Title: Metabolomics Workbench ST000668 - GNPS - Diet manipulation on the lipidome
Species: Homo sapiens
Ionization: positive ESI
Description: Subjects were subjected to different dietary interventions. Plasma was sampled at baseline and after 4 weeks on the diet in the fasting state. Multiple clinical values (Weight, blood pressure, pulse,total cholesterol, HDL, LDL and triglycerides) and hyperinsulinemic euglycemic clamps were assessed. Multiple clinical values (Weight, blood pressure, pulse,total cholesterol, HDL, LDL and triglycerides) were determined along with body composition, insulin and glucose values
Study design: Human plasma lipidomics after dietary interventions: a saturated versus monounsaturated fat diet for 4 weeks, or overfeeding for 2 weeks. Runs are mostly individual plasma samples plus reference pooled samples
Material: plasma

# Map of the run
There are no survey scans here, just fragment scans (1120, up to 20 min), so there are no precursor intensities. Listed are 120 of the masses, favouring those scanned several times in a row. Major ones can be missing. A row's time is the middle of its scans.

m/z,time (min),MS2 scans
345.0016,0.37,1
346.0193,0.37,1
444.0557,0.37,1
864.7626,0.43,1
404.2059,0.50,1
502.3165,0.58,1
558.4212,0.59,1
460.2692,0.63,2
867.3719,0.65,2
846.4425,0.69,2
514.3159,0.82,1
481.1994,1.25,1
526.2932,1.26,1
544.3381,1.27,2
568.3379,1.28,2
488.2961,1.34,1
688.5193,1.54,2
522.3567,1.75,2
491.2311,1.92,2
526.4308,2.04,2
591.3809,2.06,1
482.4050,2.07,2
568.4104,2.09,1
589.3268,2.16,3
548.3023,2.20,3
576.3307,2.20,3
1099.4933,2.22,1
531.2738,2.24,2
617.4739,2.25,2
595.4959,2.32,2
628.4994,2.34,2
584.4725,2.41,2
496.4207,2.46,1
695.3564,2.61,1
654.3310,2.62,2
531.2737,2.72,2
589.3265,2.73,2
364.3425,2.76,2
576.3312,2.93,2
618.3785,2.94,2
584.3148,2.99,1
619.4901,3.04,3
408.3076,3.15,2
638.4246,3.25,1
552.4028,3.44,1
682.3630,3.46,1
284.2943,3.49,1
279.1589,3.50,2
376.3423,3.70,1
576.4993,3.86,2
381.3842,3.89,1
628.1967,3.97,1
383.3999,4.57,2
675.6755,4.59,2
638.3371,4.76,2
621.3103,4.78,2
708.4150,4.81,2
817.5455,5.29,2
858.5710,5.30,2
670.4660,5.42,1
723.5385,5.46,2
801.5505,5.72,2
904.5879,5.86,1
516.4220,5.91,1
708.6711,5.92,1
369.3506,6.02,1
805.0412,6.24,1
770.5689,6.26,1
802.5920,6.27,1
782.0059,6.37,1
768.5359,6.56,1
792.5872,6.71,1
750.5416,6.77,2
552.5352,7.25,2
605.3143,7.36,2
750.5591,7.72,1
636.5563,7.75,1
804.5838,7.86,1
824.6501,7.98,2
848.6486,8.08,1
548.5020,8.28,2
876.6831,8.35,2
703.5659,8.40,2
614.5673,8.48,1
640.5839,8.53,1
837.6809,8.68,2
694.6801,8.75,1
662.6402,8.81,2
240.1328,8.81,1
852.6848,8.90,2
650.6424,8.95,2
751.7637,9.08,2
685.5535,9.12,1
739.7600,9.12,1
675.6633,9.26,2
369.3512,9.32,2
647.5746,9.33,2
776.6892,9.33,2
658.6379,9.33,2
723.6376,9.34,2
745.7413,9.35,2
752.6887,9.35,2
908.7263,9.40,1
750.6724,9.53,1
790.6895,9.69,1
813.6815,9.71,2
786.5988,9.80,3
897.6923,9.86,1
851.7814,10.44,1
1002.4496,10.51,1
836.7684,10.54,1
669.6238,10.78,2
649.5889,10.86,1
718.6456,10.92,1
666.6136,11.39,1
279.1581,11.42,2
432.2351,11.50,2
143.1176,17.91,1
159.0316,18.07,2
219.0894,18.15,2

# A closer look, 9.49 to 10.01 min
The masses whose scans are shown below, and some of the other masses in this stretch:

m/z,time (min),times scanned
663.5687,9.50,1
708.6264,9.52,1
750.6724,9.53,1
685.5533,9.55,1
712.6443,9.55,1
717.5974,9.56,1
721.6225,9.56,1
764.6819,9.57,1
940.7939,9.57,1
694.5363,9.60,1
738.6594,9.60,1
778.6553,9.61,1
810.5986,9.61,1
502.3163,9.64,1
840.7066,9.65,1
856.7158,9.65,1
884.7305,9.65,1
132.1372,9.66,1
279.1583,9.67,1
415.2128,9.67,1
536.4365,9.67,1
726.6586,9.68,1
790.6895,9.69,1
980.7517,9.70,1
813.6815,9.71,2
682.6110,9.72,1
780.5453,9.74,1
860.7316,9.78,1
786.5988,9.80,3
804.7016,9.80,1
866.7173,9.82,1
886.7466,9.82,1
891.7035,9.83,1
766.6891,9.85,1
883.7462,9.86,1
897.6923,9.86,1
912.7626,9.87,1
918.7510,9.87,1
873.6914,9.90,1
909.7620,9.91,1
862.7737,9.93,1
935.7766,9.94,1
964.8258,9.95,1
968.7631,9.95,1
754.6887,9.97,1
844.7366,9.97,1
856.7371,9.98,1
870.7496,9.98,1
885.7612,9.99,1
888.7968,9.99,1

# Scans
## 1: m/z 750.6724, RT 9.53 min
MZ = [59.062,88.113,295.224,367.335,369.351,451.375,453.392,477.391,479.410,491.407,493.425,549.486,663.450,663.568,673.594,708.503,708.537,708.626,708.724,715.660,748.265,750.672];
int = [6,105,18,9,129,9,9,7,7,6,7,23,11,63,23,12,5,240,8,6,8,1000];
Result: Precursor loses C3H6 to 708.626. Fragments with one fitting formula: 88.113 C5H14N+.

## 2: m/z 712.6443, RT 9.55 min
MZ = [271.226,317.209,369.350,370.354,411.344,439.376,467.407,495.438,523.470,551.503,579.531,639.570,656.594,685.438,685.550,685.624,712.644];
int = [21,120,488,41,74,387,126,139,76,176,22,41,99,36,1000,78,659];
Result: Lipid: TG 40:0 (C43H82O6, [M+NH4]+). Only the total of carbons and double bonds is known.

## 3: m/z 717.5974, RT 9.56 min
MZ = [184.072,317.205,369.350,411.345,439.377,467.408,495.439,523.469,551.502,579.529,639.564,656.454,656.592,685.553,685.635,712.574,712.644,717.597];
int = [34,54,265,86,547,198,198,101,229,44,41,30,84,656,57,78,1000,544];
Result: Appears at about the same time as scan 2, and the two masses fit one molecule, C43H82O6, as [M+NH4]+ there and [M+Na]+ here. That would make the ion C43H82NaO6+.

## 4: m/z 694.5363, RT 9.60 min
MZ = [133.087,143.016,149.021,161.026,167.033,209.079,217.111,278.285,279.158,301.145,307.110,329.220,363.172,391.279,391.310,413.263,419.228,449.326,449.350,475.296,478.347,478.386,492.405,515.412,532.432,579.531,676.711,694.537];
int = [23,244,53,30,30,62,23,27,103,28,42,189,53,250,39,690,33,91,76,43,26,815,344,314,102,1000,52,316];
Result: Ion formula C37H77NO8P+; adduct and structure open. A better scan would help confirm this.

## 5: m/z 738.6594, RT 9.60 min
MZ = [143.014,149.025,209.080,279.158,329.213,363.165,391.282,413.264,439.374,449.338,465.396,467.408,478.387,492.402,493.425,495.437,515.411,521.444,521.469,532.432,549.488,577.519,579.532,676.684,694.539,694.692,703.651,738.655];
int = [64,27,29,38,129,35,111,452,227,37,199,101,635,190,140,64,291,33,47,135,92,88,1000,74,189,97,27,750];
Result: Likely formula C45H84O6 ([M+NH4]+, ion C45H88NO6+).

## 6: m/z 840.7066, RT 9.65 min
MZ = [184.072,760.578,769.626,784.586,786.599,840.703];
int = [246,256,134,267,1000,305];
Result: Best ion formula, uncertain: C53H94NO6+. Much of the strong signal is not assigned to this ion.

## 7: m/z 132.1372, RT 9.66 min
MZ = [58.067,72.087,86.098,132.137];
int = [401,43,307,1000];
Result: Best ion formula, uncertain: C7H18NO+. A better scan would help confirm this.

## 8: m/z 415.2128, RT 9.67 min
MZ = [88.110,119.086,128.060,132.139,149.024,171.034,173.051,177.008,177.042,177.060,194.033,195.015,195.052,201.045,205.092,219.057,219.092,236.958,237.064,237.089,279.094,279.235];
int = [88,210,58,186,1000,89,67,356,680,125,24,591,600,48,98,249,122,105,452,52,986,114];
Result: Fragments with one fitting formula: 132.139 C7H18NO+, 119.086 C9H11+.

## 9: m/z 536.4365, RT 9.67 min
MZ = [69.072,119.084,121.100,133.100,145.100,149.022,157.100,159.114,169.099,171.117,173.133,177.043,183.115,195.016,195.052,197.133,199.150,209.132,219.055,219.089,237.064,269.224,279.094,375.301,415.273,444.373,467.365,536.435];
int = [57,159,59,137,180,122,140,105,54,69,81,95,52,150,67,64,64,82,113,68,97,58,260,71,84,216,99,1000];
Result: Fragments with one fitting formula: 173.133 C13H17+, 171.117 C13H15+, 157.100 C12H13+, 133.100 C10H13+.

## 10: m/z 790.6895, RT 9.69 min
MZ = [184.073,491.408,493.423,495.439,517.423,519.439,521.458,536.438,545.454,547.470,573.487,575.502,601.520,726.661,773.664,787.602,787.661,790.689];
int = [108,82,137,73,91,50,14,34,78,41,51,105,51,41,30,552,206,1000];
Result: [M+NH4]+ of TG 46:3, C49H88O6 (rule-based lipid annotation).

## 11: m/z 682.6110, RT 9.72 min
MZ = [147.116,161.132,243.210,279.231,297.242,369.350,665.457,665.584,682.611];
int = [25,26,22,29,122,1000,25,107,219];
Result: Ion formula C45H80NO3+; adduct and structure open. (p = 1.00) Likely class: Steroids and steroid derivatives.

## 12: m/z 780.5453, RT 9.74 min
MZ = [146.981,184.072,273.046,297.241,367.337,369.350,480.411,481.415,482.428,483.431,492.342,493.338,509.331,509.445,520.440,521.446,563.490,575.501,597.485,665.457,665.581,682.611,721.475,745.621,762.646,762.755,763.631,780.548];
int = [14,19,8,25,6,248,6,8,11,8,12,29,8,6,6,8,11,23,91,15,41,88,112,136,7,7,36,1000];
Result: A weak lead: PC 34:2, C42H80NO8P, [M+Na]+. This ion alone may not settle the call. (p = 0.70)

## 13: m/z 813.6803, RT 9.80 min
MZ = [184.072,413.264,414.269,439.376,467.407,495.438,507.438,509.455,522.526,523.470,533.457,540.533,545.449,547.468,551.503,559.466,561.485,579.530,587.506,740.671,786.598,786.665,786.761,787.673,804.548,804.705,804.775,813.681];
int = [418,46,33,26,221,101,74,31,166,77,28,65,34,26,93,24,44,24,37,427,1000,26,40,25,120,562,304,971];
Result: Best ion formula, uncertain: C47H94N2O6P+. A better scan would help confirm this.

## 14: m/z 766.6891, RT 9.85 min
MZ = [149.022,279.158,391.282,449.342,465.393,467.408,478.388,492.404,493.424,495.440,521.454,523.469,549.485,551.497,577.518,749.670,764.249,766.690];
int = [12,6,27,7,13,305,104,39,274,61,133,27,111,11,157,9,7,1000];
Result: [M+NH4]+ of TG 44:1, C47H88O6 (rule-based lipid annotation). Only the total of carbons and double bonds is known.

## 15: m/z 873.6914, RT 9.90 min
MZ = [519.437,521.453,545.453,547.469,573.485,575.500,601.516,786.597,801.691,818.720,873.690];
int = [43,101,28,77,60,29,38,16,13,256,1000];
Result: Ion formula C55H94NaO6+; adduct and structure open. (p = 0.97) Likely class: Glycerolipids. This ion alone may not settle the call.

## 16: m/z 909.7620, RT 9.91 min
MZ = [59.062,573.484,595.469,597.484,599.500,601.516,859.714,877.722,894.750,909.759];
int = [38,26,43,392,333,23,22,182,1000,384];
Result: Best ion formula, uncertain: C57H101N2O6+. This ion alone may not settle the call.

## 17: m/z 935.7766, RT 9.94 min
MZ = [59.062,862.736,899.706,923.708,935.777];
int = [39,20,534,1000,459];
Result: Best ion formula, uncertain: C59H103N2O6+. This ion alone may not settle the call. Much of the strong signal is not assigned to this ion.

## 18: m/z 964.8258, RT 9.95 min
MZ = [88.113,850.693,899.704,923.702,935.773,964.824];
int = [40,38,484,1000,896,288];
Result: Best ion formula, uncertain: C62H110NO6+. A better scan would help confirm this. Much of the strong signal is not assigned to this ion.

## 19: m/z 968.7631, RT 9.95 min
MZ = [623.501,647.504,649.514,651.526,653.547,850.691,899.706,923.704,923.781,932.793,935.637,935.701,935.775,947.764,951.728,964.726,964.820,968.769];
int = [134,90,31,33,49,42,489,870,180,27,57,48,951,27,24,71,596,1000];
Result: Ion formula C63H102NO6+; adduct and structure open. A better scan would help confirm this.

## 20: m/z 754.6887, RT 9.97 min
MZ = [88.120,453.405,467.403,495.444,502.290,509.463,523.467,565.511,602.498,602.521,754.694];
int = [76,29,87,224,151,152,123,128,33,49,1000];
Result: Level 3: TG 43:0 | C46H88O6 | [M+NH4]+.

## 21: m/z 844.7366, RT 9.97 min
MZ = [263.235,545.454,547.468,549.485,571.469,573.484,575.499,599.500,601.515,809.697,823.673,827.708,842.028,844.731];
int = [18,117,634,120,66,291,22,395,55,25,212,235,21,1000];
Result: Lipid: TG 50:4 (C53H94O6, [M+NH4]+). Only the total of carbons and double bonds is known.

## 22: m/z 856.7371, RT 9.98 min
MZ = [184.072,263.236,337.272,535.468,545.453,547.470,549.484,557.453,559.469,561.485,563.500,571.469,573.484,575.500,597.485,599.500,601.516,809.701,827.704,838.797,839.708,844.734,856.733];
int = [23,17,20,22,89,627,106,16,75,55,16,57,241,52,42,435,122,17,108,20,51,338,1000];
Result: Ion formula C54H98NO6+; adduct and structure open. (p = 0.99) Likely class: Glycerolipids.

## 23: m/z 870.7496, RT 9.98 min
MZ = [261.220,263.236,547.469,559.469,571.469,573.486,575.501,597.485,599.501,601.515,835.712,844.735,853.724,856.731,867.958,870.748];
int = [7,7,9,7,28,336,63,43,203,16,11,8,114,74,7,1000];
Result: Assigned product ions: 853.724 C55H97O6+, 599.501 C39H67O4+, 597.485 C39H65O4+, 575.501 C37H67O4+, 573.486 C37H65O4+, 571.469 C37H63O4+. [M+NH4]+ of TG 52:5, C55H96O6 (rule-based lipid annotation). Sum composition; the individual chains are not resolved.

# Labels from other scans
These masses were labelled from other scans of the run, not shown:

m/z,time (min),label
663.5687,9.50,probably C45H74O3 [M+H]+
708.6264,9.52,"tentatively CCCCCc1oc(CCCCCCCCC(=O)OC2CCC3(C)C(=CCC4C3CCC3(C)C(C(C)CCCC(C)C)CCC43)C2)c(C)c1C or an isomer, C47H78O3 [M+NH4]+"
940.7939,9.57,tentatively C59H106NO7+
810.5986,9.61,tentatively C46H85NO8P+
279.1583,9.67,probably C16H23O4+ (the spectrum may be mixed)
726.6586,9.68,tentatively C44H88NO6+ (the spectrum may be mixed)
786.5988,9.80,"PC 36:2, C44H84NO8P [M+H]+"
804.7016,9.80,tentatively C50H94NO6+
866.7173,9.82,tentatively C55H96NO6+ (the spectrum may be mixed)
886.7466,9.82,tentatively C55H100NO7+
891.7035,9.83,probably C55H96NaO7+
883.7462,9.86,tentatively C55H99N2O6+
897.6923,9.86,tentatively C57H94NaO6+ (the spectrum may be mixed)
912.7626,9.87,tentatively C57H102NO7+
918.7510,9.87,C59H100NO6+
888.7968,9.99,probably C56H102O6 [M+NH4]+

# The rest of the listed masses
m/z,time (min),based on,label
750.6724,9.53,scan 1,no label
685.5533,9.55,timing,probably [M+Na]+ of the molecule that gives 663.5687 (C45H74O3)
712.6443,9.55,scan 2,"TG 40:0, C43H82O6 [M+NH4]+"
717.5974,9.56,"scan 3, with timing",probably [M+Na]+ of the molecule that gives 712.6443 (TG 40:0)
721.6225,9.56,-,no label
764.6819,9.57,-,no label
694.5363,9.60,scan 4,probably C37H77NO8P+
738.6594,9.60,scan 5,probably C45H84O6 [M+NH4]+
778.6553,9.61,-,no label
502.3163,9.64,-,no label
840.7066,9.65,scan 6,tentatively C53H94NO6+ (the spectrum may be mixed)
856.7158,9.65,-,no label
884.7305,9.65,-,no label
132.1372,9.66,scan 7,tentatively C7H18NO+
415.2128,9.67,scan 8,no label
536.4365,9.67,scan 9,no label
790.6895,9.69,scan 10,"TG 46:3, C49H88O6 [M+NH4]+"
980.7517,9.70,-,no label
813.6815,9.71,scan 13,tentatively C47H94N2O6P+
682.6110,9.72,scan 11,C45H80NO3+
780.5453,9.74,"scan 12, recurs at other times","tentatively PC 34:2, C42H80NO8P [M+Na]+ (perhaps background, or a peak's tail)"
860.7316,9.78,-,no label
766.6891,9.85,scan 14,"TG 44:1, C47H88O6 [M+NH4]+"
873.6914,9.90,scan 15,probably C55H94NaO6+
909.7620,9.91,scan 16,tentatively C57H101N2O6+
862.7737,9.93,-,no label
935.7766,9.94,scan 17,tentatively C59H103N2O6+ (the spectrum may be mixed)
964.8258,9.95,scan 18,tentatively C62H110NO6+ (the spectrum may be mixed)
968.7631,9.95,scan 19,probably C63H102NO6+
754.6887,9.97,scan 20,"TG 43:0, C46H88O6 [M+NH4]+"
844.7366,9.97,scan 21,"TG 50:4, C53H94O6 [M+NH4]+"
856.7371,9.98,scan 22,C54H98NO6+
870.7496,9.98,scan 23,"TG 52:5, C55H96O6 [M+NH4]+"
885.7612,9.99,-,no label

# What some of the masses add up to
- At 9.50 min, 2 masses probably come from one molecule, C45H74O3: 663.5687 [M+H]+ and 685.5533 [M+Na]+.
- At 9.55 min, 2 masses probably come from one molecule, TG 40:0 (C43H82O6): 712.6443 [M+NH4]+ and 717.5974 [M+Na]+.